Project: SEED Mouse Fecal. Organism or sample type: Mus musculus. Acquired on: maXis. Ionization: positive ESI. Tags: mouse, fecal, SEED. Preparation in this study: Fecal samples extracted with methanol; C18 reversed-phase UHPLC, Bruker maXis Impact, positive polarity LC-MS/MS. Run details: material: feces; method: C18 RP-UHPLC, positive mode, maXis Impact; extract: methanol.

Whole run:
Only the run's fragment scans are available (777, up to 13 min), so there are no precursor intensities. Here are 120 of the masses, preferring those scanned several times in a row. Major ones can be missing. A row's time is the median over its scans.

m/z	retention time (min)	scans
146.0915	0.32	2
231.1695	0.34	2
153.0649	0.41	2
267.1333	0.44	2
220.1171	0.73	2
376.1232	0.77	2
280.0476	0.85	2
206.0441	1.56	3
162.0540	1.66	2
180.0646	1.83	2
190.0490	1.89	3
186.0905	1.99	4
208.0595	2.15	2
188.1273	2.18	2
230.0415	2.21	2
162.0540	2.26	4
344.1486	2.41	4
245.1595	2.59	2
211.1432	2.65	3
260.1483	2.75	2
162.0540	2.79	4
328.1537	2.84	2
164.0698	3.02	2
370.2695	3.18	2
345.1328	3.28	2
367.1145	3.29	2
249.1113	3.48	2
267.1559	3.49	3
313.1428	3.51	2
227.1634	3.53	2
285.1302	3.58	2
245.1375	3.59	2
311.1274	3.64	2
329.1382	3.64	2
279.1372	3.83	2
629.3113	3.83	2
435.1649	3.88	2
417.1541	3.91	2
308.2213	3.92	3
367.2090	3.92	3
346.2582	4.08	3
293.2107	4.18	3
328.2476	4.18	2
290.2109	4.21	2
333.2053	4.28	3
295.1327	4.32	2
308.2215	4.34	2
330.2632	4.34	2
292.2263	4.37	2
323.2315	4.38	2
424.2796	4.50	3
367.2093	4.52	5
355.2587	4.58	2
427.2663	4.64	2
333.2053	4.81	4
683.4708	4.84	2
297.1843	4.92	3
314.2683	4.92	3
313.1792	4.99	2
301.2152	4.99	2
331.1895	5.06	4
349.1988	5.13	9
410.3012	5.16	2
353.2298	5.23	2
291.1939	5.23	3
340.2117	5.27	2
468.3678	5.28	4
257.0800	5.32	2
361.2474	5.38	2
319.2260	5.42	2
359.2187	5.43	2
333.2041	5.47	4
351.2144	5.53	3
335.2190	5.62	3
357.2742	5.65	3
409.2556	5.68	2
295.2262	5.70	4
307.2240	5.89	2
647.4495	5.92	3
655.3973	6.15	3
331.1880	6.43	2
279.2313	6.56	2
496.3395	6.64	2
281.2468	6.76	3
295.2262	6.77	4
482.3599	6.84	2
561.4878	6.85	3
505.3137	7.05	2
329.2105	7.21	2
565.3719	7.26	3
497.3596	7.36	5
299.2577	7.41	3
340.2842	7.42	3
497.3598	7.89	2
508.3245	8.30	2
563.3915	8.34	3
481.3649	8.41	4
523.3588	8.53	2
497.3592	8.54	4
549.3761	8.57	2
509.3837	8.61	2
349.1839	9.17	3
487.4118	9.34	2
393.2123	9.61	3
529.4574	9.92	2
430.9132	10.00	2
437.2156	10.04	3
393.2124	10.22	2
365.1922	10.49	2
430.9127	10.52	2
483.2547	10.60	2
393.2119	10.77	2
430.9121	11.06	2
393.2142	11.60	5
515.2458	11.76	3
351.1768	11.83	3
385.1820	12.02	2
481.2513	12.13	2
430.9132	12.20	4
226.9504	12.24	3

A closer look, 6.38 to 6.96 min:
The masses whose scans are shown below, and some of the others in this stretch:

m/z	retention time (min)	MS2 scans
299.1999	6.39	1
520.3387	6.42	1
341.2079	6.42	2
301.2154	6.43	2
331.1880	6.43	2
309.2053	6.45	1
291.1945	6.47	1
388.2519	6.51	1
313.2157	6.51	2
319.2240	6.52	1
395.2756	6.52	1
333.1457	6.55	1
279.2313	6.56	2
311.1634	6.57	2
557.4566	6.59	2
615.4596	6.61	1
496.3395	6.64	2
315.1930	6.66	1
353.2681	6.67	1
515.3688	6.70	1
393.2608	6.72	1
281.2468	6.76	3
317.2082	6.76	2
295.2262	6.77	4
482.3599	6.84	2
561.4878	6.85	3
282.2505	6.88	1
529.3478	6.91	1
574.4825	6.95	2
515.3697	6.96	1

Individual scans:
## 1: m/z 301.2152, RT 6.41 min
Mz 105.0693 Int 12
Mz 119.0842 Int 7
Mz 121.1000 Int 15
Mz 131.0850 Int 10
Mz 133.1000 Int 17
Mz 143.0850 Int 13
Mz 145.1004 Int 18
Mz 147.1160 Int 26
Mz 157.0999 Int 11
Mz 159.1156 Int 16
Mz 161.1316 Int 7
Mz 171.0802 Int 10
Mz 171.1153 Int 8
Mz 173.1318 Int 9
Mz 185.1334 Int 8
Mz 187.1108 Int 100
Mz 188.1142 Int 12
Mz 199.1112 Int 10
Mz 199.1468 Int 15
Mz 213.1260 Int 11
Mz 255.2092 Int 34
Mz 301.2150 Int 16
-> Likely formula C20H28O2 ([M+H]+, ion C20H29O2+). (p = 0.82).
Fragment ions: m/z 301.2150 precursor; m/z 255.2092 C19H27+ (CH2O2 lost); m/z 213.1260 C15H17O+ (C5H12O lost); m/z 199.1468 C15H19+ (C5H10O2 lost); m/z 199.1112 C14H15O+ (C6H14O lost); m/z 187.1108 C13H15O+ (C7H14O lost); m/z 173.1318 C13H17+ (C7H12O2 lost); m/z 171.1153 C13H15+ (C7H14O2 lost); m/z 171.0802 C12H11O+ (C8H18O lost); m/z 161.1316 C12H17+ (C8H12O2 lost); m/z 159.1156 C12H15+ (C8H14O2 lost); m/z 157.0999 C12H13+ (C8H16O2 lost); m/z 147.1160 C11H15+ (C9H14O2 lost); m/z 145.1004 C11H13+ (C9H16O2 lost); m/z 143.0850 C11H11+ (C9H18O2 lost); m/z 131.0850 C10H11+ (C10H18O2 lost); m/z 121.1000 C9H13+ (C11H16O2 lost); m/z 119.0842 C9H11+ (C11H18O2 lost); m/z 105.0693 C8H9+ (C12H20O2 lost)

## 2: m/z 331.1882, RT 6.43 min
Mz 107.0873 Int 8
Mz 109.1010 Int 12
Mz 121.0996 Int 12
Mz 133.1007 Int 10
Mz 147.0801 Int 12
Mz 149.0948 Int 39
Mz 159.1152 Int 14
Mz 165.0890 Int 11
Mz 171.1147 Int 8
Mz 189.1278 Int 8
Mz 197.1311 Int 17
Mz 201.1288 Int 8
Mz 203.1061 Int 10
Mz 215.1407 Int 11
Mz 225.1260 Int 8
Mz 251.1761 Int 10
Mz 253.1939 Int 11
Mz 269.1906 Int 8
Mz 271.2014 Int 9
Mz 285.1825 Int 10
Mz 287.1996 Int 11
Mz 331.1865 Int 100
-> Likely formula C18H28O4 ([M+Na]+, ion C18H28NaO4+). Another ion of the same compound would help confirm this. (p = 0.83).
Fragment ions: m/z 331.1865 precursor; m/z 225.1260 C16H17O+; m/z 203.1061 C13H15O2+; m/z 197.1311 C15H17+; m/z 159.1152 C12H15+ (C6H13NaO4 lost); m/z 149.0948 C10H13O+ (C8H15NaO3 lost); m/z 147.0801 C10H11O+ (C8H17NaO3 lost); m/z 121.0996 C9H13+; m/z 109.1010 C8H13+

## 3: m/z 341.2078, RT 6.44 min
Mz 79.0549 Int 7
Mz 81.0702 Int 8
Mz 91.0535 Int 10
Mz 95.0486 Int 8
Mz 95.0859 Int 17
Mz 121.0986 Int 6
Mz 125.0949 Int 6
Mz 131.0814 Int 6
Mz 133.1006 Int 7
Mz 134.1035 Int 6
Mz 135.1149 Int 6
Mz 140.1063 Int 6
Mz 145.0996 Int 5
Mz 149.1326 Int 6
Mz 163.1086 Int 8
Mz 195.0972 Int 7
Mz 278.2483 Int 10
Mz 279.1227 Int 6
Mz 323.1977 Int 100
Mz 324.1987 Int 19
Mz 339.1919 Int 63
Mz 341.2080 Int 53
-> Likely formula C20H30O3 ([M+Na]+, ion C20H30NaO3+). This scan alone may not settle the call. (p = 0.75).
Fragment ions: m/z 341.2080 precursor; m/z 323.1977 C20H28NaO2+ (H2O lost); m/z 195.0972 C9H16NaO3+ (C11H14 lost); m/z 163.1086 C9H16NaO+ (C11H14O2 lost); m/z 149.1326 C11H17+ (C9H13NaO3 lost); m/z 145.0996 C11H13+ (C9H17NaO3 lost); m/z 125.0949 C8H13O+; m/z 95.0859 C7H11+; m/z 95.0486 C6H7O+; m/z 91.0535 C7H7+; m/z 81.0702 C6H9+

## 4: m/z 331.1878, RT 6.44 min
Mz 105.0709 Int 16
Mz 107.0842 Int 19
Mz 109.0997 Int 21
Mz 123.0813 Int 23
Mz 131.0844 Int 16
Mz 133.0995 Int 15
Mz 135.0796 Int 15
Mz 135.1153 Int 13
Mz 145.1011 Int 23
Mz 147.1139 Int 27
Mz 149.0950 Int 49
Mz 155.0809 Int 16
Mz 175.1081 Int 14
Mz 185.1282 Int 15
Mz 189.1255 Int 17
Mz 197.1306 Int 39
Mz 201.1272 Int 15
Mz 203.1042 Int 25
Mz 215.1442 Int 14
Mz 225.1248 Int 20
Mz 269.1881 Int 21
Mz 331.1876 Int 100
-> Best ion formula, uncertain: C20H27O4+. This scan alone may not settle the call. (p = 0.79).
Fragment ions: m/z 331.1876 precursor; m/z 269.1881 C19H25O+ (CH2O3 lost); m/z 201.1272 C14H17O+ (C6H10O3 lost); m/z 197.1306 C15H17+ (C5H10O4 lost); m/z 189.1255 C13H17O+ (C7H10O3 lost); m/z 149.0950 C10H13O+ (C10H14O3 lost); m/z 145.1011 C11H13+ (C9H14O4 lost); m/z 135.1153 C10H15+ (C10H12O4 lost); m/z 135.0796 C9H11O+ (C11H16O3 lost); m/z 131.0844 C10H11+; m/z 109.0997 C8H13+; m/z 107.0842 C8H11+

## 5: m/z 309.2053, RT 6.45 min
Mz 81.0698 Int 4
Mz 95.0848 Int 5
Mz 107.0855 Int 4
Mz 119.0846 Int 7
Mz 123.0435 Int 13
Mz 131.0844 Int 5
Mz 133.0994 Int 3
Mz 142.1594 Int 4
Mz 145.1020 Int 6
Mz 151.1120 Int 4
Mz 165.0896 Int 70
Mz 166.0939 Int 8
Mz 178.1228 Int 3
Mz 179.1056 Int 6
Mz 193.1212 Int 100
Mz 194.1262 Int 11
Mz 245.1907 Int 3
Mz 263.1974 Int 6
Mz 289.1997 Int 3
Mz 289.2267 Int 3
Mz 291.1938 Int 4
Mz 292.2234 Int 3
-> Appears at about the same time as scan 2, and together they fit one molecule, C18H28O4, as [M+Na]+ there and [M+H]+ here. The ion is then C18H29O4+.
Fragment ions: m/z 193.1212 C12H17O2+ (C6H12O2 lost); m/z 179.1056 C11H15O2+ (C7H14O2 lost); m/z 165.0896 C10H13O2+ (C8H16O2 lost); m/z 131.0844 C10H11+ (C8H18O4 lost); m/z 123.0435 C7H7O2+ (C11H22O2 lost); m/z 119.0846 C9H11+ (C9H18O4 lost); m/z 107.0855 C8H11+; m/z 95.0848 C7H11+

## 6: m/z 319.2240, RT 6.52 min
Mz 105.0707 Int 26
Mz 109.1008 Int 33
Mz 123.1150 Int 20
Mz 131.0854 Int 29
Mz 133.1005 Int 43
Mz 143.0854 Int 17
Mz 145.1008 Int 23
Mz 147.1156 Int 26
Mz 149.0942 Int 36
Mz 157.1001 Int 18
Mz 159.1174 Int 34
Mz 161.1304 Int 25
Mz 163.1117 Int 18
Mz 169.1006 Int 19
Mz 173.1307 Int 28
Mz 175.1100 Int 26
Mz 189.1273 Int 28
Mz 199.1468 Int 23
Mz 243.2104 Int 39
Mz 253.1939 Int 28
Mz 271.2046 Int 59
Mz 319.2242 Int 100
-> Best ion formula, uncertain: C20H31O3+. Another ion of the same compound would help confirm this. (p = 0.71).
Fragment ions: m/z 319.2242 precursor; m/z 271.2046 C19H27O+ (CH4O2 lost); m/z 253.1939 C19H25+; m/z 243.2104 C18H27+ (C2H4O3 lost); m/z 199.1468 C15H19+ (C5H12O3 lost); m/z 189.1273 C13H17O+ (C7H14O2 lost); m/z 175.1100 C12H15O+ (C8H16O2 lost); m/z 173.1307 C13H17+ (C7H14O3 lost); m/z 169.1006 C13H13+; m/z 163.1117 C11H15O+ (C9H16O2 lost); m/z 157.1001 C12H13+ (C8H18O3 lost); m/z 147.1156 C11H15+ (C9H16O3 lost); m/z 145.1008 C11H13+ (C9H18O3 lost); m/z 143.0854 C11H11+ (C9H20O3 lost); m/z 131.0854 C10H11+ (C10H20O3 lost); m/z 109.1008 C8H13+

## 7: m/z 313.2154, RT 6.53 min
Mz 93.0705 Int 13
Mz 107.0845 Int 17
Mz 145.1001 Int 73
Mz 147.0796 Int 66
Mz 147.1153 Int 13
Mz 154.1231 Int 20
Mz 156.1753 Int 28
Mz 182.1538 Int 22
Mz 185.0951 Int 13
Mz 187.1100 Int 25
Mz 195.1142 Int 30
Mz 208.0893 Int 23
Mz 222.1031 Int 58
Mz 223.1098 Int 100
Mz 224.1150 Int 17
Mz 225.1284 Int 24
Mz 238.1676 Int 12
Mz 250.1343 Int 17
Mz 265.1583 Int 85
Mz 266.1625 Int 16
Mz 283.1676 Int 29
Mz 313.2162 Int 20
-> The ion is C21H29O2+.

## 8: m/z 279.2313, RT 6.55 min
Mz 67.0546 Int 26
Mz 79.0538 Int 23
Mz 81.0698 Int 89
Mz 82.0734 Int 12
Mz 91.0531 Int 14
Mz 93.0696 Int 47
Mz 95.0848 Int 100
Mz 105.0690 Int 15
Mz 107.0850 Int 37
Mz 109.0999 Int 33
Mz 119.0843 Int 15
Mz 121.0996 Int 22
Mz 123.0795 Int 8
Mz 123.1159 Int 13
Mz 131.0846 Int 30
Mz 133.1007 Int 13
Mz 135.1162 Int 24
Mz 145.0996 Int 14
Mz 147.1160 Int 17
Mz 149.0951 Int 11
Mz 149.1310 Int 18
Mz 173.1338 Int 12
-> C18H30O2, seen as [M+H]+: FA 18:3. Class: fatty acid.
Fragment ions: m/z 149.1310 C11H17+ (C7H14O2 lost); m/z 149.0951 C10H13O+ (C8H18O lost); m/z 147.1160 C11H15+ (C7H16O2 lost); m/z 145.0996 C11H13+; m/z 135.1162 C10H15+ (C8H16O2 lost); m/z 131.0846 C10H11+; m/z 123.1159 C9H15+ (C9H16O2 lost); m/z 123.0795 C8H11O+ (C10H20O lost); m/z 121.0996 C9H13+ (C9H18O2 lost); m/z 119.0843 C9H11+ (C9H20O2 lost); m/z 109.0999 C8H13+ (C10H18O2 lost); m/z 107.0850 C8H11+ (C10H20O2 lost); m/z 105.0690 C8H9+ (C10H22O2 lost); m/z 95.0848 C7H11+ (C11H20O2 lost); m/z 93.0696 C7H9+ (C11H22O2 lost); m/z 91.0531 C7H7+ (C11H24O2 lost); m/z 81.0698 C6H9+ (C12H22O2 lost); m/z 79.0538 C6H7+; m/z 67.0546 C5H7+

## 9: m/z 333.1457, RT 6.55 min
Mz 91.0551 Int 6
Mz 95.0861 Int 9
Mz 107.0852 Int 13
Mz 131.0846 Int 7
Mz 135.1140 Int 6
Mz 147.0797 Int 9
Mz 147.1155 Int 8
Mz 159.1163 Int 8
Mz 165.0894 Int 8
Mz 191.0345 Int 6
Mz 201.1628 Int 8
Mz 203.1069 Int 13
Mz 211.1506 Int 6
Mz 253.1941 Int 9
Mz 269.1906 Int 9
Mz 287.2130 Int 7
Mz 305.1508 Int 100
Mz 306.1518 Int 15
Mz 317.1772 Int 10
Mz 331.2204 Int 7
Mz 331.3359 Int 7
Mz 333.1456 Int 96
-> The ion is C20H22NaO3+. Another ion of the same compound would help confirm this. (p = 0.95).
Fragment ions: m/z 333.1456 precursor; m/z 305.1508 C19H22NaO2+ (CO lost); m/z 165.0894 C10H13O2+ (C10H9NaO lost); m/z 159.1163 C12H15+ (C8H7NaO3 lost); m/z 147.1155 C11H15+ (C9H7NaO3 lost); m/z 147.0797 C10H11O+ (C10H11NaO2 lost); m/z 131.0846 C10H11+; m/z 107.0852 C8H11+

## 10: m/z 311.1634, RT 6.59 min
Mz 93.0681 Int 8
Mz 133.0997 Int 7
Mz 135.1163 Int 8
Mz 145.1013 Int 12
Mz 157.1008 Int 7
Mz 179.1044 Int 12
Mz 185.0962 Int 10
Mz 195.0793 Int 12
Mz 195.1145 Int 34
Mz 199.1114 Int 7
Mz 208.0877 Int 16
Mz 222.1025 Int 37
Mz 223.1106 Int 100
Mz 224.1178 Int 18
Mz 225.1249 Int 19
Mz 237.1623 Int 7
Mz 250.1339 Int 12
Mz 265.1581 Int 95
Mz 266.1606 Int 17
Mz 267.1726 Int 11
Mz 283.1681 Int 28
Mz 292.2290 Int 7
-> Level 4: C20H23O3+.
Fragment ions: m/z 283.1681 C19H23O2+ (CO lost); m/z 267.1726 C19H23O+ (CO2 lost); m/z 265.1581 C19H21O+ (CH2O2 lost); m/z 250.1339 C18H18O+•; m/z 237.1623 C18H21+ (C2H2O3 lost); m/z 224.1178 C16H16O+•; m/z 223.1106 C16H15O+ (C4H8O2 lost); m/z 222.1025 C16H14O+•; m/z 208.0877 C15H12O+•; m/z 199.1114 C14H15O+ (C6H8O2 lost); m/z 195.0793 C14H11O+ (C6H12O2 lost); m/z 157.1008 C12H13+ (C8H10O3 lost); m/z 145.1013 C11H13+ (C9H10O3 lost); m/z 135.1163 C10H15+ (C10H8O3 lost)

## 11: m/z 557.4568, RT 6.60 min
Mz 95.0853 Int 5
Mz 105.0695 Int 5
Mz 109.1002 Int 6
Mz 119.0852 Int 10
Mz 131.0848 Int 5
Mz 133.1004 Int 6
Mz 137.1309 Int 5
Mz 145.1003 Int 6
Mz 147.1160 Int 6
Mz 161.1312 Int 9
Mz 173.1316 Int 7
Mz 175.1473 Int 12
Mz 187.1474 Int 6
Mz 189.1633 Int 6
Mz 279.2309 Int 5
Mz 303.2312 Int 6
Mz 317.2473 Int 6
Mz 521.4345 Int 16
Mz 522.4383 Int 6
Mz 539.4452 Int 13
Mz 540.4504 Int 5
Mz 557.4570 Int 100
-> Appears at about the same time as scan 8, and the two masses fit one molecule, C18H30O2, as [M+H]+ there and [2M+H]+ here. From this scan alone: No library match. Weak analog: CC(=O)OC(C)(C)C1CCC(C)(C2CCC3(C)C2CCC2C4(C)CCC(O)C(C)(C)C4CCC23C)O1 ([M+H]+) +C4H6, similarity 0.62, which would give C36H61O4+. Tentative formulas, best first: C36H61O4+, score 0.82. Assuming C36H61O4+: assigned ions: 539.4452 C36H59O3+, 521.4345 C36H57O2+, 303.2312 C20H31O2+, 279.2309 C18H31O2+, 189.1633 C14H21+, 187.1474 C14H19+, 175.1473 C13H19+, 173.1316 C13H17+, 161.1312 C12H17+, 147.1160 C11H15+, 145.1003 C11H13+, 137.1309 C10H17+, 131.0848 C10H11+, 119.0852 C9H11+, 109.1002 C8H13+, 105.0695 C8H9+, 95.0853 C7H11+. Neutral losses: H2O to 539.4452, 2 H2O to 521.4345.

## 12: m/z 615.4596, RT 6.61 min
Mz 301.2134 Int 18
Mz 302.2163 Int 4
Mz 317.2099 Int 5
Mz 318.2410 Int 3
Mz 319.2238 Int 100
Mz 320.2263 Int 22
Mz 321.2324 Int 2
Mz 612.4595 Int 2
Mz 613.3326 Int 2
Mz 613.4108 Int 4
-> The ion is C36H64NaO6+. (p = 0.96).
Fragment ions: m/z 317.2099 C20H29O3+

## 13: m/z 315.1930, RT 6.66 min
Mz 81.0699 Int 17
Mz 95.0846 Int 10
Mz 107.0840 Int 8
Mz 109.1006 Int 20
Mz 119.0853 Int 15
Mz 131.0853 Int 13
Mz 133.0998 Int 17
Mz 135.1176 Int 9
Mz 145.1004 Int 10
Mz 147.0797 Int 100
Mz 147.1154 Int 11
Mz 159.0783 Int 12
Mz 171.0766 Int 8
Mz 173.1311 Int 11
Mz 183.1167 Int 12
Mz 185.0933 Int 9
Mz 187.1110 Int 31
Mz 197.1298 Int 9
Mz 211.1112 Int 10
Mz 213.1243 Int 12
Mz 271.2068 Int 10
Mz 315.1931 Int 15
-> Level 3: related to the [M+H]+ ion of 9-hydroxy-1,4a-dimethyl-7-propan-2-yl-2,3,4,9,10,10a-hexahydrophenanthrene-1-carboxylic acid, CC(C)c1ccc2c(c1)C(O)CC1C(C)(C(=O)O)CCCC21C, with -H2 (-2.0157 Da). Likely C20H26O3, observed as [M+H]+. The formula is firmer than the structure.
Fragment ions: m/z 315.1931 precursor; m/z 211.1112 C15H15O+ (C5H12O2 lost); m/z 187.1110 C13H15O+ (C7H12O2 lost); m/z 183.1167 C14H15+ (C6H12O3 lost); m/z 173.1311 C13H17+ (C7H10O3 lost); m/z 147.1154 C11H15+ (C9H12O3 lost); m/z 147.0797 C10H11O+ (C10H16O2 lost); m/z 145.1004 C11H13+ (C9H14O3 lost); m/z 131.0853 C10H11+ (C10H16O3 lost); m/z 119.0853 C9H11+ (C11H16O3 lost); m/z 109.1006 C8H13+; m/z 107.0840 C8H11+; m/z 95.0846 C7H11+; m/z 81.0699 C6H9+

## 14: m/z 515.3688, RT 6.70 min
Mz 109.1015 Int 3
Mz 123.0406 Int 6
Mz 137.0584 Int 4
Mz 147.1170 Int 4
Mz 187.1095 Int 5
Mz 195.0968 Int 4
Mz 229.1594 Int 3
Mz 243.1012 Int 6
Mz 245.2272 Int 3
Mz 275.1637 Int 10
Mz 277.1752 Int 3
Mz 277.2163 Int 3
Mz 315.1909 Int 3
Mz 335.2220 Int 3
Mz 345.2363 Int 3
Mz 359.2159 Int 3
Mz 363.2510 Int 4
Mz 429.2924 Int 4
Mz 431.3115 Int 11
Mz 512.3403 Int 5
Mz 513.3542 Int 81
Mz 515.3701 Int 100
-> Best ion formula, uncertain: C30H52NaO5+.

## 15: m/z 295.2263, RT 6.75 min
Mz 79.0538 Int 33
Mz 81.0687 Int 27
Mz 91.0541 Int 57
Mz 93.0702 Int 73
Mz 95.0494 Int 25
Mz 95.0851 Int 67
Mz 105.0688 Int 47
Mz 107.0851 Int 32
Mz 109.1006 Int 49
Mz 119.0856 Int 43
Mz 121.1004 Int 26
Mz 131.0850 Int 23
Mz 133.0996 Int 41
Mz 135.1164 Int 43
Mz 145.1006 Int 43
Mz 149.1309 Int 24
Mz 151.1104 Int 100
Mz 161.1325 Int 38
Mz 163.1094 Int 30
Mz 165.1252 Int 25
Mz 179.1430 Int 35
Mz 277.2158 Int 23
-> Likely formula C18H30O3 ([M+H]+, ion C18H31O3+). (p = 0.80).
Fragment ions: m/z 277.2158 C18H29O2+ (H2O lost); m/z 179.1430 C12H19O+ (C6H12O2 lost); m/z 161.1325 C12H17+ (C6H14O3 lost); m/z 151.1104 C10H15O+ (C8H16O2 lost); m/z 149.1309 C11H17+ (C7H14O3 lost); m/z 145.1006 C11H13+; m/z 135.1164 C10H15+ (C8H16O3 lost); m/z 131.0850 C10H11+; m/z 121.1004 C9H13+ (C9H18O3 lost); m/z 119.0856 C9H11+ (C9H20O3 lost); m/z 109.1006 C8H13+ (C10H18O3 lost); m/z 107.0851 C8H11+ (C10H20O3 lost); m/z 105.0688 C8H9+ (C10H22O3 lost); m/z 95.0851 C7H11+; m/z 95.0494 C6H7O+; m/z 93.0702 C7H9+; m/z 91.0541 C7H7+; m/z 81.0687 C6H9+; m/z 79.0538 C6H7+

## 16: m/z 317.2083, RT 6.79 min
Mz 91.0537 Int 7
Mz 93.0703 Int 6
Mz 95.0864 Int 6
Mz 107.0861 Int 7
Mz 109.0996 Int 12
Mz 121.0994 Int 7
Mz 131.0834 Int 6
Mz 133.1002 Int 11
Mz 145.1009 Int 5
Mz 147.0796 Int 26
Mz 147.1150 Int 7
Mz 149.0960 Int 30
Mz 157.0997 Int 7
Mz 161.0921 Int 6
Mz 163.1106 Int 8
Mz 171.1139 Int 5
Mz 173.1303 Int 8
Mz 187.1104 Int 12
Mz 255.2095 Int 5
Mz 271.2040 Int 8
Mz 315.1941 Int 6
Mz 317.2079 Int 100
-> Elutes with scan 15, and together they fit one molecule, C18H30O3, as [M+H]+ there and [M+Na]+ here. Tentatively the lipid FA 18:3;O (C18H30O3, [M+Na]+). Another ion of the same compound would help confirm this. (p = 0.66).
Fragment ions: m/z 317.2079 precursor; m/z 163.1106 C11H15O+ (C7H15NaO2 lost); m/z 161.0921 C9H14NaO+ (C9H16O2 lost); m/z 157.0997 C12H13+; m/z 149.0960 C10H13O+ (C8H17NaO2 lost); m/z 147.0796 C10H11O+; m/z 145.1009 C11H13+; m/z 109.0996 C8H13+; m/z 93.0703 C7H9+; m/z 91.0537 C7H7+

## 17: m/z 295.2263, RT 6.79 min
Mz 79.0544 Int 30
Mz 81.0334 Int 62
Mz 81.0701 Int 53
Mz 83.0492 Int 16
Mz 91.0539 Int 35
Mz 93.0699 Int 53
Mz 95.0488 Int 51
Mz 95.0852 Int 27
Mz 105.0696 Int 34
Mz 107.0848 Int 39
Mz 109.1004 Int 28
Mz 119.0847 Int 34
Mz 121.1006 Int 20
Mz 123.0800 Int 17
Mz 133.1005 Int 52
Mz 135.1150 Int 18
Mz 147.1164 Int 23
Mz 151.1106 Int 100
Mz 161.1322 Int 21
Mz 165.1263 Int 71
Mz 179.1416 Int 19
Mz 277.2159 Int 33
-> Comes out with scan 16, and together they fit one molecule, C18H30O3, as [M+Na]+ there and [M+H]+ here. Likely the lipid FA 18:3;O (C18H30O3, [M+H]+). (p = 0.70).
Fragment ions: m/z 277.2159 C18H29O2+ (H2O lost); m/z 179.1416 C12H19O+ (C6H12O2 lost); m/z 165.1263 C11H17O+ (C7H14O2 lost); m/z 161.1322 C12H17+ (C6H14O3 lost); m/z 151.1106 C10H15O+ (C8H16O2 lost); m/z 147.1164 C11H15+ (C7H16O3 lost); m/z 123.0800 C8H11O+ (C10H20O2 lost); m/z 121.1006 C9H13+ (C9H18O3 lost); m/z 119.0847 C9H11+ (C9H20O3 lost); m/z 109.1004 C8H13+ (C10H18O3 lost); m/z 107.0848 C8H11+ (C10H20O3 lost); m/z 105.0696 C8H9+ (C10H22O3 lost); m/z 95.0852 C7H11+; m/z 95.0488 C6H7O+; m/z 93.0699 C7H9+; m/z 91.0539 C7H7+; m/z 83.0492 C5H7O+; m/z 81.0701 C6H9+; m/z 81.0334 C5H5O+; m/z 79.0544 C6H7+

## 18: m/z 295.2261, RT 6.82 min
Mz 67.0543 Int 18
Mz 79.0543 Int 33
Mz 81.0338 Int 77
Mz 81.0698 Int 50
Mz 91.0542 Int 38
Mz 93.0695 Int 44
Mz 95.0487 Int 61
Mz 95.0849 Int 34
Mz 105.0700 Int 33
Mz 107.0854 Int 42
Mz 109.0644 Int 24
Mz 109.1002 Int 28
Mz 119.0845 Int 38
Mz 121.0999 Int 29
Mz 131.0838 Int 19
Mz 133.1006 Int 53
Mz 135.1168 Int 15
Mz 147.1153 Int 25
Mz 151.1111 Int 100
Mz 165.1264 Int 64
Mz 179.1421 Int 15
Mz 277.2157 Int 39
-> Elutes with scan 16, and the two masses fit one molecule, C18H30O3, as [M+Na]+ there and [M+H]+ here. Likely the lipid FA 18:3;O (C18H30O3, [M+H]+). (p = 0.70).
Fragment ions: m/z 277.2157 C18H29O2+ (H2O lost); m/z 179.1421 C12H19O+ (C6H12O2 lost); m/z 165.1264 C11H17O+ (C7H14O2 lost); m/z 151.1111 C10H15O+ (C8H16O2 lost); m/z 147.1153 C11H15+ (C7H16O3 lost); m/z 135.1168 C10H15+ (C8H16O3 lost); m/z 131.0838 C10H11+; m/z 121.0999 C9H13+ (C9H18O3 lost); m/z 119.0845 C9H11+ (C9H20O3 lost); m/z 109.1002 C8H13+ (C10H18O3 lost); m/z 109.0644 C7H9O+ (C11H22O2 lost); m/z 107.0854 C8H11+ (C10H20O3 lost); m/z 105.0700 C8H9+ (C10H22O3 lost); m/z 95.0849 C7H11+; m/z 95.0487 C6H7O+; m/z 93.0695 C7H9+; m/z 91.0542 C7H7+; m/z 81.0698 C6H9+; m/z 81.0338 C5H5O+; m/z 79.0543 C6H7+; m/z 67.0543 C5H7+

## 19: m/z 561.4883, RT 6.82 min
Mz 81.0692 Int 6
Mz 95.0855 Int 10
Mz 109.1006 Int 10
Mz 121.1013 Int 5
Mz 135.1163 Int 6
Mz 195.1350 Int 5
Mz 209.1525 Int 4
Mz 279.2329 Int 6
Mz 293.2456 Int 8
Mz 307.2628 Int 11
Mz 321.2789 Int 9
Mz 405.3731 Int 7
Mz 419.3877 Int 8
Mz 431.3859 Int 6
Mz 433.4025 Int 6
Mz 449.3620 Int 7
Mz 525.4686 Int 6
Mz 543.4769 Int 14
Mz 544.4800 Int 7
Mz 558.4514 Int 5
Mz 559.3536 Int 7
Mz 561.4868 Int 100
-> Best ion formula, uncertain: C36H65O4+. (p = 0.76). Class: Fatty Acyls.
Fragment ions: m/z 561.4868 precursor; m/z 449.3620 C28H49O4+ (C8H16 lost); m/z 433.4025 C29H53O2+ (C7H12O2 lost); m/z 431.3859 C29H51O2+ (C7H14O2 lost); m/z 419.3877 C28H51O2+ (C8H14O2 lost); m/z 307.2628 C20H35O2+; m/z 293.2456 C19H33O2+; m/z 209.1525 C13H21O2+; m/z 135.1163 C10H15+; m/z 121.1013 C9H13+; m/z 109.1006 C8H13+; m/z 95.0855 C7H11+; m/z 81.0692 C6H9+

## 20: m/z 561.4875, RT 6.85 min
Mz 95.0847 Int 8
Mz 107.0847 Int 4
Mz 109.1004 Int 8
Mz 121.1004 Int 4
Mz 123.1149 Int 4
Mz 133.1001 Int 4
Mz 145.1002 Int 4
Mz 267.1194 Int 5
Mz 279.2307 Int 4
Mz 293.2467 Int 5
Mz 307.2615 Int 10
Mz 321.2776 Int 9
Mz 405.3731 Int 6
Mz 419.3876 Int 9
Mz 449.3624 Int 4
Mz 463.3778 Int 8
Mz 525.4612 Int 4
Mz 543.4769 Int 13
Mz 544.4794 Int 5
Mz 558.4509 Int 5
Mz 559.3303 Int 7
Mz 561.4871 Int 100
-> The ion is C36H65O4+. (p = 0.99).
Fragment ions: m/z 561.4871 precursor; m/z 525.4612 C36H61O2+ (2 H2O lost); m/z 463.3778 C29H51O4+ (C7H14 lost); m/z 419.3876 C28H51O2+ (C8H14O2 lost); m/z 321.2776 C21H37O2+; m/z 307.2615 C20H35O2+; m/z 293.2467 C19H33O2+; m/z 279.2307 C18H31O2+; m/z 145.1002 C11H13+; m/z 121.1004 C9H13+; m/z 109.1004 C8H13+; m/z 107.0847 C8H11+; m/z 95.0847 C7H11+

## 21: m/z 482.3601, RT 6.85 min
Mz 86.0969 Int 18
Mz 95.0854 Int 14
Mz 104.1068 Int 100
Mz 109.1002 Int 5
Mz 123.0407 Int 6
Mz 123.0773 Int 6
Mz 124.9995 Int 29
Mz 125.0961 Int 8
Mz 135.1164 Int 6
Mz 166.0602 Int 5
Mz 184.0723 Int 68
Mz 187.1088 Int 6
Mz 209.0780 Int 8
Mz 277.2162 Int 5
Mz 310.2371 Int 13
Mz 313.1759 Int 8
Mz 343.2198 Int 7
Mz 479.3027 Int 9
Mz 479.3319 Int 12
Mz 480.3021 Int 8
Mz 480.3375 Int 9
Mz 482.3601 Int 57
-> Likely the lipid LPC O-16:0 (C24H52NO6P, [M+H]+). This scan alone may not settle the call. (p = 0.85).
Fragment ions: m/z 482.3601 precursor; m/z 313.1759 C13H30O6P+ (C11H23N lost); m/z 184.0723 C5H15NO4P+; m/z 135.1164 C10H15+; m/z 125.0961 C8H13O+; m/z 124.9995 C2H6O4P+; m/z 109.1002 C8H13+; m/z 104.1068 C5H14NO+; m/z 95.0854 C7H11+; m/z 86.0969 C5H12N+

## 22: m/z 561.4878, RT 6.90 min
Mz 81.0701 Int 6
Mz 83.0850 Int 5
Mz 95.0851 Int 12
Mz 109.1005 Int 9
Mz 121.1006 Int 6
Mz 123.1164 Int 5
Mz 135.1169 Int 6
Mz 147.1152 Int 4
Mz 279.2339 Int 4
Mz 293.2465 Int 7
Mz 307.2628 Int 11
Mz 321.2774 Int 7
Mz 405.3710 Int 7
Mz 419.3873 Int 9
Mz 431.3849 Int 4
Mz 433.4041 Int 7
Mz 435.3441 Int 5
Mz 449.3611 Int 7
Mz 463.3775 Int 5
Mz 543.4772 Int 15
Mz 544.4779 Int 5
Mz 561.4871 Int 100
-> Best ion formula, uncertain: C36H65O4+. (p = 0.76). Class: Fatty Acyls.
Fragment ions: m/z 561.4871 precursor; m/z 463.3775 C29H51O4+ (C7H14 lost); m/z 449.3611 C28H49O4+ (C8H16 lost); m/z 435.3441 C27H47O4+ (C9H18 lost); m/z 431.3849 C29H51O2+ (C7H14O2 lost); m/z 419.3873 C28H51O2+ (C8H14O2 lost); m/z 405.3710 C27H49O2+ (C9H16O2 lost); m/z 321.2774 C21H37O2+; m/z 307.2628 C20H35O2+; m/z 293.2465 C19H33O2+; m/z 147.1152 C11H15+; m/z 135.1169 C10H15+; m/z 123.1164 C9H15+; m/z 121.1006 C9H13+; m/z 109.1005 C8H13+; m/z 95.0851 C7H11+; m/z 83.0850 C6H11+; m/z 81.0701 C6H9+

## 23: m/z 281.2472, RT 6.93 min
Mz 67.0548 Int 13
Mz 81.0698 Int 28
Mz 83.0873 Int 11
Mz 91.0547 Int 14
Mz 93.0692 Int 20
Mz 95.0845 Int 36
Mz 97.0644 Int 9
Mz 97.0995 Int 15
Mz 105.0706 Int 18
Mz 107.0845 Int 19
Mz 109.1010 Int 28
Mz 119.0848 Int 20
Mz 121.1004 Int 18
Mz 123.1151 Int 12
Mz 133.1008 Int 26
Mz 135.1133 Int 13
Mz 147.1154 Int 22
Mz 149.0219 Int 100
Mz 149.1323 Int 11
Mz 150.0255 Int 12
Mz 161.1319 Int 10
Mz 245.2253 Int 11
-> The ion is C18H33O2+. (p = 0.99). Class: Fatty Acyls.
Fragment ions: m/z 245.2253 C18H29+ (2 H2O lost); m/z 149.1323 C11H17+ (C7H16O2 lost); m/z 147.1154 C11H15+; m/z 121.1004 C9H13+ (C9H20O2 lost); m/z 119.0848 C9H11+; m/z 109.1010 C8H13+ (C10H20O2 lost); m/z 107.0845 C8H11+ (C10H22O2 lost); m/z 97.0644 C6H9O+ (C12H24O lost); m/z 95.0845 C7H11+ (C11H22O2 lost); m/z 93.0692 C7H9+ (C11H24O2 lost); m/z 91.0547 C7H7+; m/z 81.0698 C6H9+; m/z 67.0548 C5H7+

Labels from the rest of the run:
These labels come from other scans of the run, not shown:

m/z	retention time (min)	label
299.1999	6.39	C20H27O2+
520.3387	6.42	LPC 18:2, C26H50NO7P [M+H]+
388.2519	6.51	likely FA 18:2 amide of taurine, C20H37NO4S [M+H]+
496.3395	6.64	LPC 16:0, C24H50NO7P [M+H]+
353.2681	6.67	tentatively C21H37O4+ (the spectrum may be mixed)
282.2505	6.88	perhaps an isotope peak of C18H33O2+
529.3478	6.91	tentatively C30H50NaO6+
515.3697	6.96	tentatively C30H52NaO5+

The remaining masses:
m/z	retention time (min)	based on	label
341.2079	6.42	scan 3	probably C20H30O3 [M+Na]+
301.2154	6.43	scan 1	probably C20H28O2 [M+H]+
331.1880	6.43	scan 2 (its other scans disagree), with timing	probably [M+Na]+ of the molecule that gives 309.2053 (C18H28O4)
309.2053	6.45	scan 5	probably C18H28O4 [M+H]+
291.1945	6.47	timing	probably [M+H-H2O]+ of the molecule that gives 309.2053 (C18H28O4)
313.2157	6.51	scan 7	probably C21H29O2+
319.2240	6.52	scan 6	tentatively C20H31O3+
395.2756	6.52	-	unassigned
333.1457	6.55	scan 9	probably C20H22NaO3+
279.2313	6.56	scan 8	putatively FA 18:3, C18H30O2 [M+H]+
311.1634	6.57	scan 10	C20H23O3+
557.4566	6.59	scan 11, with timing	probably [2M+H]+ of the molecule that gives 279.2313 (putatively FA 18:3)
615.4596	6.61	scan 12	C36H64NaO6+
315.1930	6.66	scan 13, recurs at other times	probably C20H26O3 [M+H]+ (perhaps background, or a peak's tail)
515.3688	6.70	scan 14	tentatively C30H52NaO5+
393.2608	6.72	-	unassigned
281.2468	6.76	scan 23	C18H33O2+
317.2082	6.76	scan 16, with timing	probably [M+Na]+ of the molecule that gives 295.2262 (likely FA 18:3;O)
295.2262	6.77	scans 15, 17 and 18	likely FA 18:3;O, C18H30O3 [M+H]+
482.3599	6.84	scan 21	likely LPC O-16:0, C24H52NO6P [M+H]+
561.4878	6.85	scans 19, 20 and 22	tentatively C36H65O4+
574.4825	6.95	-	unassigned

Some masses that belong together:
- At 6.45 min, 3 masses probably come from one molecule, C18H28O4: 309.2053 [M+H]+, 331.1880 [M+Na]+ and 291.1945 [M+H-H2O]+.
- At 6.56 min, 2 masses probably come from one molecule, putatively FA 18:3 (C18H30O2): 279.2313 [M+H]+ and 557.4566 [2M+H]+.
- At 6.77 min, 2 masses probably come from one molecule, likely FA 18:3;O (C18H30O3): 295.2262 [M+H]+ and 317.2082 [M+Na]+.